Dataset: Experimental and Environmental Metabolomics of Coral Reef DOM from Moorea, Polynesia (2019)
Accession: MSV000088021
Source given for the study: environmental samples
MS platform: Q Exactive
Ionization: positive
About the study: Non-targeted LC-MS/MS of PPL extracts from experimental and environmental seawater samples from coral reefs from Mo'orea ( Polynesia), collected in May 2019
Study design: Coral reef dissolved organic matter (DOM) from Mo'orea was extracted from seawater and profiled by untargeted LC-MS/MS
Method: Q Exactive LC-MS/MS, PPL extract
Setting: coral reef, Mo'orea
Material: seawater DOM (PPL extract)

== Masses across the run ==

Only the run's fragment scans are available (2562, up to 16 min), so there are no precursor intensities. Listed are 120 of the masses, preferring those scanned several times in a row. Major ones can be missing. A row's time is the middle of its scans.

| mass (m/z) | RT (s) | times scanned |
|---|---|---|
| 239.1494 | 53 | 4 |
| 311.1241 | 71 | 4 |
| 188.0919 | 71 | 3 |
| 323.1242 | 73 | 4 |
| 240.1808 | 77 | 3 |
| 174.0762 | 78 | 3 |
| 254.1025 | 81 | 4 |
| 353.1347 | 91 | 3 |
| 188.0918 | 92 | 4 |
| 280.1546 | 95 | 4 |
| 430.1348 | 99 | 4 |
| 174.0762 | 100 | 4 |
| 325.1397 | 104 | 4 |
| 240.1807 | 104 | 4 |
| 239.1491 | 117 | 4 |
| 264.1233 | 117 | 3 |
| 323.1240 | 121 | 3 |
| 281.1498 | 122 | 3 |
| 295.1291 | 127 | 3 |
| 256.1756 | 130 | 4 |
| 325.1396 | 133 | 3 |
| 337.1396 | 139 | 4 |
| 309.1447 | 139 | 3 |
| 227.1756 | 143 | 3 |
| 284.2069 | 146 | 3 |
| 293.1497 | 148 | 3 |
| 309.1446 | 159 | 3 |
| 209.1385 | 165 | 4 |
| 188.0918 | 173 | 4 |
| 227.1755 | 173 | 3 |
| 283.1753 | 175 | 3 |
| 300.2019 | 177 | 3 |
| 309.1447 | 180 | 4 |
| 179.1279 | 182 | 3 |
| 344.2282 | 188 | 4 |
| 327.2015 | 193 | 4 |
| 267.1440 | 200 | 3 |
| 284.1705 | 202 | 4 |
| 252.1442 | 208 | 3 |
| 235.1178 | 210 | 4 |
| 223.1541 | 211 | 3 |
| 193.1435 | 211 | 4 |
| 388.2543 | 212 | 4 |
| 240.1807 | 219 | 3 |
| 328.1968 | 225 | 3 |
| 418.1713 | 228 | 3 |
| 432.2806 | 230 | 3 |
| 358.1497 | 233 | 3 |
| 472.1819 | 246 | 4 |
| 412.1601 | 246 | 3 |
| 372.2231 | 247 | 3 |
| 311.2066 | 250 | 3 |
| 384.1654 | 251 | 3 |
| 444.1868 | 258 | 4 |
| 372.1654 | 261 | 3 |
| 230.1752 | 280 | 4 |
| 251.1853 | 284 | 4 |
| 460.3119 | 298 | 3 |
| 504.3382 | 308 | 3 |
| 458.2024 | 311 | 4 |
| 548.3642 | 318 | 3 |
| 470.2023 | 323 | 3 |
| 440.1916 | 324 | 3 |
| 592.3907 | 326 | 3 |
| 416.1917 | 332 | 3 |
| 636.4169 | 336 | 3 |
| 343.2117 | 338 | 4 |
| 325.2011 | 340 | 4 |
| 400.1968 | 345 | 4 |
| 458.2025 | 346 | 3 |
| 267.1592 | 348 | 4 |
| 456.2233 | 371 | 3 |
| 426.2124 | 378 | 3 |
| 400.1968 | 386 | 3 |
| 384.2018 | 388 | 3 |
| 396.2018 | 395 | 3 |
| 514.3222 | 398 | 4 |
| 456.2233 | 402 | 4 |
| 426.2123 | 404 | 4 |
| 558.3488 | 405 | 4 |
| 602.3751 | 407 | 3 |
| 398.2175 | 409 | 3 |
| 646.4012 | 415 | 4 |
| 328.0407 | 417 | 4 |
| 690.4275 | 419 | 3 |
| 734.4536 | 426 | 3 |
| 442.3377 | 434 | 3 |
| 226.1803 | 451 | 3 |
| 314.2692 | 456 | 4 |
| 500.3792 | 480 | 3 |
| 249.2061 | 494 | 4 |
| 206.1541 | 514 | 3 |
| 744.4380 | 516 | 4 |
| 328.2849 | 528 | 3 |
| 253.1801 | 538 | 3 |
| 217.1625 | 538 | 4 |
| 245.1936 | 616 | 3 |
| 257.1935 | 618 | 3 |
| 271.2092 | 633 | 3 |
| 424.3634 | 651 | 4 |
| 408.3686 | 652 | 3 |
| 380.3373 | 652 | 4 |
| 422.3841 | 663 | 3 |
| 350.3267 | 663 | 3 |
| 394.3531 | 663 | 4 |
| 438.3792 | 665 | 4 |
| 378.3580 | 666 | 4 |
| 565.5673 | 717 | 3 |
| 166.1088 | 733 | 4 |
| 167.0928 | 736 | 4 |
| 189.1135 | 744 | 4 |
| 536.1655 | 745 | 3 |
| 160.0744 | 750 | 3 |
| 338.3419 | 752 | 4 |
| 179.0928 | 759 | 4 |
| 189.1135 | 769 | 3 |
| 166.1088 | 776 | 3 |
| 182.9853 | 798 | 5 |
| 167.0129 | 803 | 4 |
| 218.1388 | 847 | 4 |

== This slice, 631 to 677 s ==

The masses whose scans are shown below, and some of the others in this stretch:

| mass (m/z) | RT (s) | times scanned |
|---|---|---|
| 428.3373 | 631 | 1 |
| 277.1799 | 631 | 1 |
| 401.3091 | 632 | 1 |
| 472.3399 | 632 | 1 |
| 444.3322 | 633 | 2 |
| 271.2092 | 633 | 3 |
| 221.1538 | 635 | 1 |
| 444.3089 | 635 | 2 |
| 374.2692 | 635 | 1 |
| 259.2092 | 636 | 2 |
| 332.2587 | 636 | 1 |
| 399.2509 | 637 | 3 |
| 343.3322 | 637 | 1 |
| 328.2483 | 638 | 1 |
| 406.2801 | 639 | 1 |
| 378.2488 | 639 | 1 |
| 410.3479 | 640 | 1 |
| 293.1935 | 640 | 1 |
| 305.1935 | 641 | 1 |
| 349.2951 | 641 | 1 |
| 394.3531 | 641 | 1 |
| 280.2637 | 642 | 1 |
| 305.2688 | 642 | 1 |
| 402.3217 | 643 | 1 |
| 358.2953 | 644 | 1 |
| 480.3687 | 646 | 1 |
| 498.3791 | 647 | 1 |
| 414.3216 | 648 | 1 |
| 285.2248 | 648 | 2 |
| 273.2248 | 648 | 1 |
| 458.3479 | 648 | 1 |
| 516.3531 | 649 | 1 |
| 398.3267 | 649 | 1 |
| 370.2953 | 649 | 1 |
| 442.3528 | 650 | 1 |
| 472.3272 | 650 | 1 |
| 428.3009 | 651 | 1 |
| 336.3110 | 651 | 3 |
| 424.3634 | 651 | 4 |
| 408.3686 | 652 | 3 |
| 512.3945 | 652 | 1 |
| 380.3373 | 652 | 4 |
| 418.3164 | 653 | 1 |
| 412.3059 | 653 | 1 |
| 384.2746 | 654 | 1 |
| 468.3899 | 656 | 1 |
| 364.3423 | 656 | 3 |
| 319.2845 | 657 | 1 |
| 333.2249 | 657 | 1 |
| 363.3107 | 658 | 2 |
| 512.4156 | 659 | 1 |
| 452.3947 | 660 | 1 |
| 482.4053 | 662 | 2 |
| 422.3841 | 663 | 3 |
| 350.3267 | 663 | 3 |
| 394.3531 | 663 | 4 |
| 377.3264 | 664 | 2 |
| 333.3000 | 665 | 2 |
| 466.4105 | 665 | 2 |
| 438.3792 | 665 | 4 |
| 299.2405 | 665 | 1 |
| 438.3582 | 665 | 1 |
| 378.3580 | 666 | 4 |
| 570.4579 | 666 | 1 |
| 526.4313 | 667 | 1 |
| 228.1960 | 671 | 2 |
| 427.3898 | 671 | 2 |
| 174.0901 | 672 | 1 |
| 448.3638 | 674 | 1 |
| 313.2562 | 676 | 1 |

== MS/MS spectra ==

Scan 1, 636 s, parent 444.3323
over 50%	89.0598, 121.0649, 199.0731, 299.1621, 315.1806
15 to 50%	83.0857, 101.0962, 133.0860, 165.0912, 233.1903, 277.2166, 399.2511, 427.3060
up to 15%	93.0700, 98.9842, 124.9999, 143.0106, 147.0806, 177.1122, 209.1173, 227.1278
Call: Ion formula C24H46NO6+; adduct and structure open. Likely class: Benzene and substituted derivatives.
Peaks: 427.3060 C24H43O6+ (NH3 lost); 315.1806 C16H27O6+ (C8H19N lost); 233.1903 C16H25O+; 227.1278 C12H19O4+; 209.1173 C12H17O3+; 165.0912 C10H13O2+; 147.0806 C10H11O+; 121.0649 C8H9O+; 101.0962 C6H13O+; 93.0700 C7H9+; 83.0857 C6H11+

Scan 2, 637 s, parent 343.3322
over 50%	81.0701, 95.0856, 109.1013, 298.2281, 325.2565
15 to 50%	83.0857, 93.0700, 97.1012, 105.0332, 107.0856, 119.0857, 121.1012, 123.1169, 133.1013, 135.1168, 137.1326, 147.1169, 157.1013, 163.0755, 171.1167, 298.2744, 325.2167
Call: Precursor loses C2H7N to 298.2744. By mass alone: 137.1326 C10H17+, 135.1168 C10H15+, 133.1013 C10H13+, 123.1169 C9H15+, 121.1012 C9H13+, 119.0857 C9H11+, 109.1013 C8H13+, 107.0856 C8H11+, 105.0332 C7H5O+, 97.1012 C7H13+, 95.0856 C7H11+, 93.0700 C7H9+, 83.0857 C6H11+, 81.0701 C6H9+. Possible markers: 105.0332 (benzoyl). Formula: undetermined. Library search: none.

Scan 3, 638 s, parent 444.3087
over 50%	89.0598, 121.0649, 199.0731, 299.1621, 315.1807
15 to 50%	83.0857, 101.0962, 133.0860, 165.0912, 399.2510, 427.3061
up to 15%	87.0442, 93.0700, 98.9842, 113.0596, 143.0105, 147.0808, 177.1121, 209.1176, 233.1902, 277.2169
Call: Tentative composition C20H47NO7P+. This scan alone may not settle the call.
Peaks: 399.2510 C18H40O7P+ (C2H7N lost); 299.1621 C12H28O6P+ (C8H19NO lost); 277.2169 C18H29O2+; 233.1902 C16H25O+; 209.1176 C12H17O3+; 199.0731 C6H16O5P+; 177.1121 C8H17O4+; 165.0912 C10H13O2+; 147.0808 C10H11O+; 143.0105 C2H8O5P+; 133.0860 C6H13O3+; 121.0649 C8H9O+; 113.0596 C6H9O2+; 101.0962 C6H13O+; 98.9842 H4O4P+; 93.0700 C7H9+; 89.0598 C4H9O2+; 87.0442 C4H7O2+; 83.0857 C6H11+

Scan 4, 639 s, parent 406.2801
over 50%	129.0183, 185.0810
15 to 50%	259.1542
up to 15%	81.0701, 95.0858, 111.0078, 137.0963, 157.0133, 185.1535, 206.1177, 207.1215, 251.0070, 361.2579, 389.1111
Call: [M+NH4]+ of C20H36O7; a weak lead is CCCCCCOC(=O)C(O)(CC(=O)OCCCC)CC(=O)OCCCC or something close to it. Likely class: Carboxylic acids and derivatives.
Peaks: 361.2579 C19H37O6+ (CH3NO lost); 259.1542 C13H23O5+ (C7H17NO2 lost); 206.1177 C12H16NO2+; 185.1535 C11H21O2+; 185.0810 C9H13O4+; 157.0133 C6H5O5+; 137.0963 C9H13O+; 129.0183 C5H5O4+; 111.0078 C5H3O3+; 95.0858 C7H11+; 81.0701 C6H9+
Candidates for C20H36O7 [M+NH4]+, with the chance of each: CCCCCCOC(=O)C(O)(CC(=O)OCCCC)CC(=O)OCCCC (0.25); CCCCCCOC(=O)CC(O)(CC(=O)OCCCC)C(=O)OCCCC (in silico) (0.10); other (0.65)

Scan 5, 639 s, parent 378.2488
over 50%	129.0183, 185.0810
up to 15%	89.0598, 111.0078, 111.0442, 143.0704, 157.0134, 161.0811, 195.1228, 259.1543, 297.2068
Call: [M+NH4]+ of C18H32O7; best candidate, uncertain: Tributyl citrate, CCCCOC(=O)CC(O)(CC(=O)OCCCC)C(=O)OCCCC. Likely class: Carboxylic acids and derivatives.
Peaks: 297.2068 C17H29O4+; 259.1543 C13H23O5+ (C5H13NO2 lost); 195.1228 C8H19O5+ (C10H17NO2 lost); 185.0810 C9H13O4+; 161.0811 C7H13O4+; 157.0134 C6H5O5+; 143.0704 C7H11O3+; 129.0183 C5H5O4+; 111.0442 C6H7O2+; 111.0078 C5H3O3+; 89.0598 C4H9O2+
Candidates for C18H32O7 [M+NH4]+, with the chance of each: Tributyl citrate, CCCCOC(=O)CC(O)(CC(=O)OCCCC)C(=O)OCCCC (0.59); tris(2-methylpropyl) 2-hydroxypropane-1,2,3-tricarboxylate, CC(C)COC(=O)CC(O)(CC(=O)OCC(C)C)C(=O)OCC(C)C (0.10); CCCCOC(=O)CC(O)(CC(=O)OCC(C)C)C(=O)OCC(C)C (0.04); other (0.27)

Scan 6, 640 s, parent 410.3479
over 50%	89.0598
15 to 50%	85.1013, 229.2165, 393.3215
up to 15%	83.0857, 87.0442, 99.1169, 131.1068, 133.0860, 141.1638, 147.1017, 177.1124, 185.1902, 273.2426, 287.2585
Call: [M+NH4]+ of C21H44O6; a weak lead is 2-[2-[2-[2-(2-undecoxyethoxy)ethoxy]ethoxy]ethoxy]ethanol, CCCCCCCCCCCOCCOCCOCCOCCOCCO or something close to it. Likely class: Organooxygen compounds.
Peaks: 393.3215 C21H45O6+ (NH3 lost); 185.1902 C12H25O+; 147.1017 C7H15O3+; 141.1638 C10H21+; 131.1068 C7H15O2+; 99.1169 C7H15+; 87.0442 C4H7O2+; 85.1013 C6H13+; 83.0857 C6H11+

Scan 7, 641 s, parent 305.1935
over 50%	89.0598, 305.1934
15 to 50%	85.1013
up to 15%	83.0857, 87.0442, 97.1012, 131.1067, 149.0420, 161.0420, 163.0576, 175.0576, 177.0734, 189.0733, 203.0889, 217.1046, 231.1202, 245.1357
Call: Tentative composition C19H29OS+. This scan alone may not settle the call.

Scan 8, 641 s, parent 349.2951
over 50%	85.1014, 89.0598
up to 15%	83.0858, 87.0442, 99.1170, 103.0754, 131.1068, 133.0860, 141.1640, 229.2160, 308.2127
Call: Likely formula C19H40O5 ([M+H]+, ion C19H41O5+).
Peaks: 229.2160 C14H29O2+ (C5H12O3 lost); 141.1640 C10H21+; 131.1068 C7H15O2+; 103.0754 C5H11O2+; 99.1170 C7H15+; 87.0442 C4H7O2+; 85.1014 C6H13+; 83.0858 C6H11+
Candidates for C19H40O5 [M+H]+, with the chance of each: CCCCCCCCCCOCCOCCOCCOCC(C)O (in silico) (0.08); CCCCCCCCCCOCC(C)OCCOCCOCCO (in silico) (0.03); CCCCCCCCCCOCCOCCOCCOCCCO (in silico) (0.03); other (0.86)

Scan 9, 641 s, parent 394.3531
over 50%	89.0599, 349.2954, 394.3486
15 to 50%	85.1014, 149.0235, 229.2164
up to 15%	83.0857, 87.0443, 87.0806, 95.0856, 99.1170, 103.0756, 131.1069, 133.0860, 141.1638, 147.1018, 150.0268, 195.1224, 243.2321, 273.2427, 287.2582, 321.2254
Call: Precursor loses C2H7N to 349.2954. By mass alone: 147.1018 C7H15O3+, 141.1638 C10H21+, 133.0860 C6H13O3+, 131.1069 C7H15O2+, 103.0756 C5H11O2+, 99.1170 C7H15+, 95.0856 C7H11+, 89.0599 C4H9O2+, 87.0806 C5H11O+, 87.0443 C4H7O2+, 85.1014 C6H13+, 83.0857 C6H11+. Possible markers: 133.0860 (polyethylene glycol unit), 89.0599 (polyethylene glycol unit). Formula: undetermined. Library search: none.

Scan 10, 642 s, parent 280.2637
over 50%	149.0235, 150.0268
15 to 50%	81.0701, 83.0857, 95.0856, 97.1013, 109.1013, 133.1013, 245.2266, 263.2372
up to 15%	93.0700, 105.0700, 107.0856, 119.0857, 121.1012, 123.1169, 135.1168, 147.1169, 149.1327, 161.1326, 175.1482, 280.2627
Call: Tentative composition C18H34NO+.
Peaks: 280.2627 C18H34NO+ (precursor); 263.2372 C18H31O+ (NH3 lost); 245.2266 C18H29+ (H2O + NH3 lost); 149.1327 C11H17+ (C7H17NO lost); 147.1169 C11H15+; 135.1168 C10H15+ (C8H19NO lost); 133.1013 C10H13+; 123.1169 C9H15+ (C9H19NO lost); 121.1012 C9H13+ (C9H21NO lost); 119.0857 C9H11+; 109.1013 C8H13+ (C10H21NO lost); 107.0856 C8H11+ (C10H23NO lost); 105.0700 C8H9+; 97.1013 C7H13+ (C11H21NO lost); 95.0856 C7H11+ (C11H23NO lost); 93.0700 C7H9+ (C11H25NO lost); 83.0857 C6H11+ (C12H23NO lost); 81.0701 C6H9+ (C12H25NO lost)

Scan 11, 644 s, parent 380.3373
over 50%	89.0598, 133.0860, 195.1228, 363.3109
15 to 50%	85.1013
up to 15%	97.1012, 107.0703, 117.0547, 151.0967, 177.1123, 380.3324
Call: [M+NH4]+ of C20H42O5; probably 3,6,9,12-Tetraoxatetracosan-1-ol, CCCCCCCCCCCCOCCOCCOCCOCCO or a near isomer. Likely class: Organooxygen compounds.
Peaks: 363.3109 C20H43O5+ (NH3 lost); 195.1228 C8H19O5+ (C12H27N lost); 151.0967 C6H15O4+; 117.0547 C5H9O3+; 107.0703 C4H11O3+; 97.1012 C7H13+; 85.1013 C6H13+

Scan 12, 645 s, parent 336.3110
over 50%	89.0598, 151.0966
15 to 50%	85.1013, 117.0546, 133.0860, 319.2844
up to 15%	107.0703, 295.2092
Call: [M+NH4]+ of C18H38O4; probably Triethylene Glycol Monododecyl Ether, CCCCCCCCCCCCOCCOCCOCCO or a near isomer. Likely class: Organooxygen compounds.
Peaks: 319.2844 C18H39O4+ (NH3 lost); 151.0966 C6H15O4+ (C12H27N lost); 117.0546 C5H9O3+; 107.0703 C4H11O3+; 85.1013 C6H13+

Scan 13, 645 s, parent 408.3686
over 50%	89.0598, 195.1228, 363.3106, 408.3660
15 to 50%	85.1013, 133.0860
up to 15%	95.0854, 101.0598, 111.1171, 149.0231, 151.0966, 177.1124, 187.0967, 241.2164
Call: Precursor loses C2H7N to 363.3106. By mass alone: 151.0966 C6H15O4+, 133.0860 C6H13O3+, 101.0598 C5H9O2+, 89.0598 C4H9O2+, 85.1013 C6H13+. Possible markers: 133.0860 (polyethylene glycol unit), 89.0598 (polyethylene glycol unit). Formula: undetermined. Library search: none.

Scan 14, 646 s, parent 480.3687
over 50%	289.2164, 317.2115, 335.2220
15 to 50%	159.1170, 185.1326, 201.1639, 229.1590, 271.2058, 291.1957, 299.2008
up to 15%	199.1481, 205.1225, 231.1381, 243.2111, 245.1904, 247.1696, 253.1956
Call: Tentative composition C28H50NO5+.
Peaks: 335.2220 C20H31O4+ (C8H19NO lost); 291.1957 C18H27O3+ (C10H23NO2 lost); 289.2164 C19H29O2+ (C9H21NO3 lost); 253.1956 C19H25+; 247.1696 C16H23O2+; 245.1904 C17H25O+; 243.2111 C18H27+; 231.1381 C15H19O2+; 229.1590 C16H21O+; 205.1225 C13H17O2+; 201.1639 C15H21+; 199.1481 C15H19+; 185.1326 C14H17+; 159.1170 C12H15+

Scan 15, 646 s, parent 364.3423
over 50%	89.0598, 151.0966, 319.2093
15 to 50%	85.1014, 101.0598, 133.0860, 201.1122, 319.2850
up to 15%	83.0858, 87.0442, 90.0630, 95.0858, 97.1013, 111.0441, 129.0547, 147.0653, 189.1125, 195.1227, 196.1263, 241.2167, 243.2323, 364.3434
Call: Tentative composition C20H46NO4+.
Peaks: 364.3434 C20H46NO4+ (precursor); 319.2850 C18H39O4+ (C2H7N lost); 151.0966 C6H15O4+; 101.0598 C5H9O2+; 97.1013 C7H13+; 95.0858 C7H11+; 87.0442 C4H7O2+; 85.1014 C6H13+; 83.0858 C6H11+

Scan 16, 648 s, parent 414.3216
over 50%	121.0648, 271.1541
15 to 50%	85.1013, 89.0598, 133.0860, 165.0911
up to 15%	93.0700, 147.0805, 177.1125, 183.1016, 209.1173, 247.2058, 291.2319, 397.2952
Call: Likely formula C23H40O5 ([M+NH4]+, ion C23H44NO5+).
Peaks: 397.2952 C23H41O5+ (NH3 lost); 271.1541 C14H23O5+ (C9H21N lost); 209.1173 C12H17O3+; 183.1016 C10H15O3+; 165.0911 C10H13O2+; 147.0805 C10H11O+; 121.0648 C8H9O+; 93.0700 C7H9+; 85.1013 C6H13+

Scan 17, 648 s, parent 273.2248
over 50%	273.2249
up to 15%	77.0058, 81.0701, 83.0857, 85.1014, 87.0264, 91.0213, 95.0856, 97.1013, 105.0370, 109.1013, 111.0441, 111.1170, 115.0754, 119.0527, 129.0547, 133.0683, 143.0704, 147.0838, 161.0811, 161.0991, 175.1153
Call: Likely formula C16H32OS ([M+H]+, ion C16H33OS+). This scan alone may not settle the call.
Peaks: 273.2249 C16H33OS+ (precursor); 175.1153 C9H19OS+ (C7H14 lost); 161.0991 C8H17OS+ (C8H16 lost); 147.0838 C7H15OS+ (C9H18 lost); 133.0683 C6H13OS+ (C10H20 lost); 119.0527 C5H11OS+ (C11H22 lost); 111.1170 C8H15+ (C8H18OS lost); 109.1013 C8H13+; 105.0370 C4H9OS+ (C12H24 lost); 97.1013 C7H13+ (C9H20OS lost); 95.0856 C7H11+; 91.0213 C3H7OS+ (C13H26 lost); 87.0264 C4H7S+ (C12H26O lost); 85.1014 C6H13+ (C10H20OS lost); 83.0857 C6H11+ (C10H22OS lost); 81.0701 C6H9+; 77.0058 C2H5OS+ (C14H28 lost)

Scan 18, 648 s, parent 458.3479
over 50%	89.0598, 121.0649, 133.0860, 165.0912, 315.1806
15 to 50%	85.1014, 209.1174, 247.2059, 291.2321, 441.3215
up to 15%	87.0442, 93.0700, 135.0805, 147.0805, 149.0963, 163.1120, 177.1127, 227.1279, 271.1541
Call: Likely formula C25H44O6 ([M+NH4]+, ion C25H48NO6+). Likely class: Benzene and substituted derivatives.
Peaks: 441.3215 C25H45O6+ (NH3 lost); 315.1806 C16H27O6+ (C9H21N lost); 271.1541 C14H23O5+ (C11H25NO lost); 247.2059 C17H27O+; 227.1279 C12H19O4+; 209.1174 C12H17O3+; 165.0912 C10H13O2+; 163.1120 C11H15O+; 149.0963 C10H13O+; 147.0805 C10H11O+; 135.0805 C9H11O+; 121.0649 C8H9O+; 93.0700 C7H9+; 87.0442 C4H7O2+; 85.1014 C6H13+
Candidates for C25H44O6 [M+NH4]+, with the chance of each: CCCCCCC(C)(C)c1ccc(OCCOCCOCCOCCOCCO)cc1 (0.28); CCCCCCCCCc1ccc(OCCOCCOCCOCCOCCO)cc1 (0.14); other (0.58)

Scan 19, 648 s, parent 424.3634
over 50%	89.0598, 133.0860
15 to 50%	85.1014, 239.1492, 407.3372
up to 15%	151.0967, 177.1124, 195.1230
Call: [M+NH4]+ of C22H46O6; probably Laureth-5, CCCCCCCCCCCCOCCOCCOCCOCCOCCO or a near isomer.
Peaks: 407.3372 C22H47O6+ (NH3 lost); 239.1492 C10H23O6+ (C12H27N lost); 195.1230 C8H19O5+; 151.0967 C6H15O4+; 85.1014 C6H13+

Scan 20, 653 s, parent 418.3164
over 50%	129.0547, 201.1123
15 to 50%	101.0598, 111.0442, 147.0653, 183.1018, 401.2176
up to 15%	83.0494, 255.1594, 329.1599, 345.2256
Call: Likely formula C22H40O6 ([M+NH4]+, ion C22H44NO6+).
Peaks: 201.1123 C10H17O4+; 183.1018 C10H15O3+; 147.0653 C6H11O4+; 129.0547 C6H9O3+; 111.0442 C6H7O2+; 101.0598 C5H9O2+; 83.0494 C5H7O+

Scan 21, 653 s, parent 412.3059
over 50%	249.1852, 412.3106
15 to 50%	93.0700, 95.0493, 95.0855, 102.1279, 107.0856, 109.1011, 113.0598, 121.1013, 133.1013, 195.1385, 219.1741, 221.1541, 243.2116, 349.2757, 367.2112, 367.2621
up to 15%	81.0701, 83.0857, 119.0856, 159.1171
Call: Candidate ion formulas, none certain: C23H42NO5+, score 0.61. Under C23H42NO5+: assigned product ions: 249.1852 C16H25O2+, 221.1541 C14H21O2+, 219.1741 C15H23O+, 195.1385 C12H19O2+, 159.1171 C12H15+, 133.1013 C10H13+, 121.1013 C9H13+, 119.0856 C9H11+, 113.0598 C6H9O2+, 109.1011 C8H13+, 107.0856 C8H11+, 102.1279 C6H16N+, 95.0855 C7H11+, 95.0493 C6H7O+, 93.0700 C7H9+, 83.0857 C6H11+, 81.0701 C6H9+. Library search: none.

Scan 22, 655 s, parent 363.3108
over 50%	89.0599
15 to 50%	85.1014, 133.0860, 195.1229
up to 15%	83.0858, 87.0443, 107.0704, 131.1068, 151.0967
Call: [M+H]+ of C20H42O5; a weak lead is 3,6,9,12-Tetraoxatetracosan-1-ol, CCCCCCCCCCCCOCCOCCOCCOCCO or something close to it.
Peaks: 195.1229 C8H19O5+ (C12H24 lost); 151.0967 C6H15O4+; 131.1068 C7H15O2+; 107.0704 C4H11O3+; 87.0443 C4H7O2+; 85.1014 C6H13+; 83.0858 C6H11+
Candidates for C20H42O5 [M+H]+, with the chance of each: 3,6,9,12-Tetraoxatetracosan-1-ol, CCCCCCCCCCCCOCCOCCOCCOCCO (0.30); 2-[2-[2-[2-(3-methylundecoxy)ethoxy]ethoxy]ethoxy]ethanol, CCCCCCCCC(C)CCOCCOCCOCCOCCO (0.03); other (0.67)

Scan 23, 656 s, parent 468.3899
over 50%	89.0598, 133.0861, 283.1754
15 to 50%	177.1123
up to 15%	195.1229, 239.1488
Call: Likely formula C24H50O7 ([M+NH4]+, ion C24H54NO7+). Likely class: Organooxygen compounds.
Peaks: 283.1754 C12H27O7+ (C12H27N lost); 239.1488 C10H23O6+; 195.1229 C8H19O5+
Candidates for C24H50O7 [M+NH4]+, with the chance of each: Hexaethylene glycol monododecyl ether, CCCCCCCCCCCCOCCOCCOCCOCCOCCOCCO (0.38); CCCCCCCCCCC(C)OCCOCCOCCOCCOCCOCCO (in silico) (0.05); other (0.57)

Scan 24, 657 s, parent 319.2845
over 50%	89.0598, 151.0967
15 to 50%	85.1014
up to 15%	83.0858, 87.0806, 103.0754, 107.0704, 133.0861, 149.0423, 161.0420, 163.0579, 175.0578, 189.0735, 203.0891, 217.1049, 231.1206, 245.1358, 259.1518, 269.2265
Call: [M+H]+ of C18H38O4; probably Triethylene Glycol Monododecyl Ether, CCCCCCCCCCCCOCCOCCOCCO or a near isomer. Likely class: Organooxygen compounds.
Peaks: 151.0967 C6H15O4+ (C12H24 lost); 107.0704 C4H11O3+; 103.0754 C5H11O2+; 87.0806 C5H11O+; 85.1014 C6H13+; 83.0858 C6H11+

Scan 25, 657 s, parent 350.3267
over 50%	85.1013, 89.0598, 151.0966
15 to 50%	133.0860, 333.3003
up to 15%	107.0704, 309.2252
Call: [M+NH4]+ of C19H40O4; a weak lead is 2-[2-(2-tridecoxyethoxy)ethoxy]ethanol, CCCCCCCCCCCCCOCCOCCOCCO or something close to it. Likely class: Organooxygen compounds.
Peaks: 333.3003 C19H41O4+ (NH3 lost); 151.0966 C6H15O4+ (C13H29N lost); 107.0704 C4H11O3+; 85.1013 C6H13+

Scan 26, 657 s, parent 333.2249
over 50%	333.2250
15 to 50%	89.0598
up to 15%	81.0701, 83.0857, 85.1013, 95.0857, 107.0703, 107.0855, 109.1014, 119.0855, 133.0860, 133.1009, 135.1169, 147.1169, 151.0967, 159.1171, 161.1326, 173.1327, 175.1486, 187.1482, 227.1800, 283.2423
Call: By mass alone: 161.1326 C12H17+, 159.1171 C12H15+, 151.0967 C6H15O4+, 147.1169 C11H15+, 133.1009 C10H13+, 133.0860 C6H13O3+, 119.0855 C9H11+, 109.1014 C8H13+, 95.0857 C7H11+, 89.0598 C4H9O2+, 85.1013 C6H13+, 83.0857 C6H11+, 81.0701 C6H9+. Possible markers: 133.0860 (polyethylene glycol unit), 89.0598 (polyethylene glycol unit). Formula: undetermined. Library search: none.

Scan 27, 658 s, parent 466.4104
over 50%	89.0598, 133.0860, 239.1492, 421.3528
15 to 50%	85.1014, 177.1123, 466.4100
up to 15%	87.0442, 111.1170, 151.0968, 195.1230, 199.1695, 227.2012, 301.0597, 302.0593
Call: [M+NH4]+ of C25H52O6; a weak lead is CCCCCCCCCCCCCCCOCCOCCOCCOCCOCCO or something close to it. Likely class: Organooxygen compounds.
Peaks: 466.4100 C25H56NO6+ (precursor); 421.3528 C23H49O6+ (C2H7N lost); 239.1492 C10H23O6+; 227.2012 C14H27O2+; 199.1695 C12H23O2+; 195.1230 C8H19O5+; 151.0968 C6H15O4+; 111.1170 C8H15+; 87.0442 C4H7O2+; 85.1014 C6H13+
Candidates for C25H52O6 [M+NH4]+, with the chance of each: CCCCCCCCCCCCCCCOCCOCCOCCOCCOCCO (0.27); other (0.73)

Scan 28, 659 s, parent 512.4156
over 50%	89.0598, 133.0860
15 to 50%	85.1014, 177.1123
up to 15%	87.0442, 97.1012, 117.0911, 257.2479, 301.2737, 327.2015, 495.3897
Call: [M+NH4]+ of C26H54O8; a weak lead is Dodecylheptaglycol, CCCCCCCCCCCCOCCOCCOCCOCCOCCOCCOCCO or something close to it. Likely class: Organooxygen compounds.
Peaks: 495.3897 C26H55O8+ (NH3 lost); 327.2015 C14H31O8+ (C12H27N lost); 257.2479 C16H33O2+; 177.1123 C8H17O4+; 133.0860 C6H13O3+; 117.0911 C6H13O2+; 97.1012 C7H13+; 89.0598 C4H9O2+; 87.0442 C4H7O2+; 85.1014 C6H13+

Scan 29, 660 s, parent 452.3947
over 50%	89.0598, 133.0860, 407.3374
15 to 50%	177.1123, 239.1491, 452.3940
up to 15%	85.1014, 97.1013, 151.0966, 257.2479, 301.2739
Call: [M+NH4]+ of C24H50O6; a weak lead is CCCCCCCCCCCCCCOCCOCCOCCOCCOCCO or something close to it.
Peaks: 452.3940 C24H54NO6+ (precursor); 407.3374 C22H47O6+ (C2H7N lost); 239.1491 C10H23O6+; 151.0966 C6H15O4+; 97.1013 C7H13+; 85.1014 C6H13+

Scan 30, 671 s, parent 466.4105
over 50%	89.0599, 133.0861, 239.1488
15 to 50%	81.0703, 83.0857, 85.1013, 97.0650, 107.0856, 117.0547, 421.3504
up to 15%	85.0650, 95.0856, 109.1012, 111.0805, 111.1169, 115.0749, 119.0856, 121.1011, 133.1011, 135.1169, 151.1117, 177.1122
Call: Likely formula C25H52O6 ([M+NH4]+, ion C25H56NO6+). Likely class: Organooxygen compounds. This scan alone may not settle the call.
Peaks: 239.1488 C10H23O6+; 151.1117 C10H15O+; 135.1169 C10H15+; 133.1011 C10H13+; 121.1011 C9H13+; 119.0856 C9H11+; 117.0547 C5H9O3+; 115.0749 C6H11O2+; 111.1169 C8H15+; 111.0805 C7H11O+; 109.1012 C8H13+; 107.0856 C8H11+; 97.0650 C6H9O+; 95.0856 C7H11+; 85.1013 C6H13+; 85.0650 C5H9O+; 83.0857 C6H11+; 81.0703 C6H9+
Candidates for C25H52O6 [M+NH4]+, with the chance of each: CCCCCCCCCCCCOCCOCCOCC(C)OCC(C)OCC(C)O (in silico) (0.09); CCCCCCCCCCCCOCC(C)OCC(C)OCC(C)OCCOCCO (0.05); other (0.86)

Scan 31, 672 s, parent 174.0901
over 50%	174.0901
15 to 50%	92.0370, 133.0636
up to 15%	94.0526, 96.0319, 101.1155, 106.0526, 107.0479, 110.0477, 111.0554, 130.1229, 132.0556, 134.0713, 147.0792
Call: Precursor loses HCN to 147.0792. By mass alone: 134.0713 C7H8N3+, 132.0556 C7H6N3+. Formula: undetermined. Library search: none.

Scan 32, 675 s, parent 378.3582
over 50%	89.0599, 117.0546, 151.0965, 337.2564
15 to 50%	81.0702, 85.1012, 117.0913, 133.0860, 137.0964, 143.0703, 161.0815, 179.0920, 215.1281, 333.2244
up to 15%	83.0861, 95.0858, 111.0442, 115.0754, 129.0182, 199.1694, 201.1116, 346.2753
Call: Tentative composition C21H48NO4+.
Peaks: 199.1694 C12H23O2+; 151.0965 C6H15O4+; 137.0964 C9H13O+; 117.0913 C6H13O2+; 117.0546 C5H9O3+; 115.0754 C6H11O2+; 95.0858 C7H11+; 85.1012 C6H13+; 83.0861 C6H11+; 81.0702 C6H9+

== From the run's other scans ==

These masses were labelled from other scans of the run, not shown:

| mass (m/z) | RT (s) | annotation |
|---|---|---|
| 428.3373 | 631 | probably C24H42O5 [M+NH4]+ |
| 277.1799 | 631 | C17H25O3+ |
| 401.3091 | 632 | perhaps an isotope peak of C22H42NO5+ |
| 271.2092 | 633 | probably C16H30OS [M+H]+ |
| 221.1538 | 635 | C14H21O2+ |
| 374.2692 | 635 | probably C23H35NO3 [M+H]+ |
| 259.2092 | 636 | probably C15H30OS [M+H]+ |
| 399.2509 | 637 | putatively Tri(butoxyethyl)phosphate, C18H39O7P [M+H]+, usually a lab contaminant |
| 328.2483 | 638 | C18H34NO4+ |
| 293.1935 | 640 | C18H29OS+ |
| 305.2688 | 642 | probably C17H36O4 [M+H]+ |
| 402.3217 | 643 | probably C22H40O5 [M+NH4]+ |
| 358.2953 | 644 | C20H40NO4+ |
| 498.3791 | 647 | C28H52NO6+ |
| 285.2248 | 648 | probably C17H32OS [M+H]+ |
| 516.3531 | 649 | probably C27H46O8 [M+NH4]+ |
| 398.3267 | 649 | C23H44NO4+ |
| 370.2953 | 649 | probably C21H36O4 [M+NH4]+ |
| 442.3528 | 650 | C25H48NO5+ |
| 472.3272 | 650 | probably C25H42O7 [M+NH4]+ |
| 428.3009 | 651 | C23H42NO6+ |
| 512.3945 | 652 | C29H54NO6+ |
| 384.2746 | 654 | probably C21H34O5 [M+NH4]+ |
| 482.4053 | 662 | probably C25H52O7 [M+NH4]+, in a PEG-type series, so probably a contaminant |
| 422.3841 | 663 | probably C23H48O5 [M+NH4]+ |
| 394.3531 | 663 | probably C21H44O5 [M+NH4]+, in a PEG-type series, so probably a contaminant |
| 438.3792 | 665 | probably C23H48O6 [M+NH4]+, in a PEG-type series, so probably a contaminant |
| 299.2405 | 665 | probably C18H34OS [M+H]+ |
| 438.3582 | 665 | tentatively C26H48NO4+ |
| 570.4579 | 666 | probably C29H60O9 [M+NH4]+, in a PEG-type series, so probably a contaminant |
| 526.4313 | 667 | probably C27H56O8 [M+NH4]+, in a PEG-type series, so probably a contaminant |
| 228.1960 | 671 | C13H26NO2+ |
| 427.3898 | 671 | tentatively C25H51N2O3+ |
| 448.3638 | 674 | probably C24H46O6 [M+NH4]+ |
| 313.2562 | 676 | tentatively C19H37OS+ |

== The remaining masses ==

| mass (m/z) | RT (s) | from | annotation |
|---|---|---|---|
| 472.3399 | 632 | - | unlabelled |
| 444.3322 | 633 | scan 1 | C24H46NO6+, in a PEG-type series, so probably a contaminant |
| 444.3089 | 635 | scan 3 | tentatively C20H47NO7P+ |
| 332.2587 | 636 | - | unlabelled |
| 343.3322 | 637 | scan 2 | unlabelled |
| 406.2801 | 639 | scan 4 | tentatively CCCCCCOC(=O)C(O)(CC(=O)OCCCC)CC(=O)OCCCC or an isomer, C20H36O7 [M+NH4]+, usually a lab contaminant |
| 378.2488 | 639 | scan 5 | tentatively Tributyl citrate, C18H32O7 [M+NH4]+, usually a lab contaminant |
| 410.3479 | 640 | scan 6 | tentatively 2-[2-[2-[2-(2-undecoxyethoxy)ethoxy]ethoxy]ethoxy]ethanol or an isomer, C21H44O6 [M+NH4]+, usually a lab contaminant |
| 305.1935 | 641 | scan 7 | tentatively C19H29OS+ |
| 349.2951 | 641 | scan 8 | probably C19H40O5 [M+H]+ |
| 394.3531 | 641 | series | probably an ethoxylated polymer, one of a series 44.026 Da apart in neutral mass |
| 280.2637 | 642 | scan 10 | tentatively C18H34NO+ |
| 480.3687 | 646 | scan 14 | tentatively C28H50NO5+ |
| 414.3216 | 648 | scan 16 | probably C23H40O5 [M+NH4]+ |
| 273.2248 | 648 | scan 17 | probably C16H32OS [M+H]+ |
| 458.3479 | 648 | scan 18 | probably C25H44O6 [M+NH4]+ |
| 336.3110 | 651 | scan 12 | likely Triethylene Glycol Monododecyl Ether or an isomer, C18H38O4 [M+NH4]+, usually a lab contaminant |
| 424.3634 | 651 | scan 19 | likely Laureth-5 or an isomer, C22H46O6 [M+NH4]+, usually a lab contaminant |
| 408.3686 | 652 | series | probably an ethoxylated polymer, one of a series 44.026 Da apart in neutral mass |
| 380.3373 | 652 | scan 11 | likely 3,6,9,12-Tetraoxatetracosan-1-ol or an isomer, C20H42O5 [M+NH4]+, usually a lab contaminant |
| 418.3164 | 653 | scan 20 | probably C22H40O6 [M+NH4]+ |
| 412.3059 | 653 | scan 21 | unlabelled |
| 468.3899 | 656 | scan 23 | probably C24H50O7 [M+NH4]+, in a PEG-type series, so probably a contaminant |
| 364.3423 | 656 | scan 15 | tentatively C20H46NO4+, in a PEG-type series, so probably a contaminant |
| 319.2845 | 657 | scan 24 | likely Triethylene Glycol Monododecyl Ether or an isomer, C18H38O4 [M+H]+, usually a lab contaminant |
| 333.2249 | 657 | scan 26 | unlabelled |
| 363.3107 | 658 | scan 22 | tentatively 3,6,9,12-Tetraoxatetracosan-1-ol or an isomer, C20H42O5 [M+H]+, usually a lab contaminant |
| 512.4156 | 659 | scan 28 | tentatively Dodecylheptaglycol or an isomer, C26H54O8 [M+NH4]+, usually a lab contaminant |
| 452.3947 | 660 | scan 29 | tentatively CCCCCCCCCCCCCCOCCOCCOCCOCCOCCO or an isomer, C24H50O6 [M+NH4]+, usually a lab contaminant |
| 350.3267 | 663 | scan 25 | tentatively 2-[2-(2-tridecoxyethoxy)ethoxy]ethanol or an isomer, C19H40O4 [M+NH4]+, usually a lab contaminant |
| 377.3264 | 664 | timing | probably [M+H]+ of the molecule that gives 394.3531 (C21H44O5), in a PEG-type series, so probably a contaminant |
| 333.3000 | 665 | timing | probably [M+H]+ of the molecule that gives 350.3267 (tentatively 2-[2-(2-tridecoxyethoxy)ethoxy]ethanol or an isomer), usually a lab contaminant |
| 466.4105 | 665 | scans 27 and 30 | tentatively CCCCCCCCCCCCCCCOCCOCCOCCOCCOCCO or an isomer, C25H52O6 [M+NH4]+, usually a lab contaminant |
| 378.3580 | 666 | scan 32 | tentatively C21H48NO4+ |
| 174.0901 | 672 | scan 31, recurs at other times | unlabelled (perhaps background, or a peak's tail) |

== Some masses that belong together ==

- At 663 s, 2 masses probably come from one molecule, tentatively 2-[2-(2-tridecoxyethoxy)ethoxy]ethanol or an isomer (C19H40O4), usually a lab contaminant: 350.3267 [M+NH4]+ and 333.3000 [M+H]+.
- At 663 s, 2 masses probably come from one molecule, C21H44O5, in a PEG-type series, so probably a contaminant: 394.3531 [M+NH4]+ and 377.3264 [M+H]+.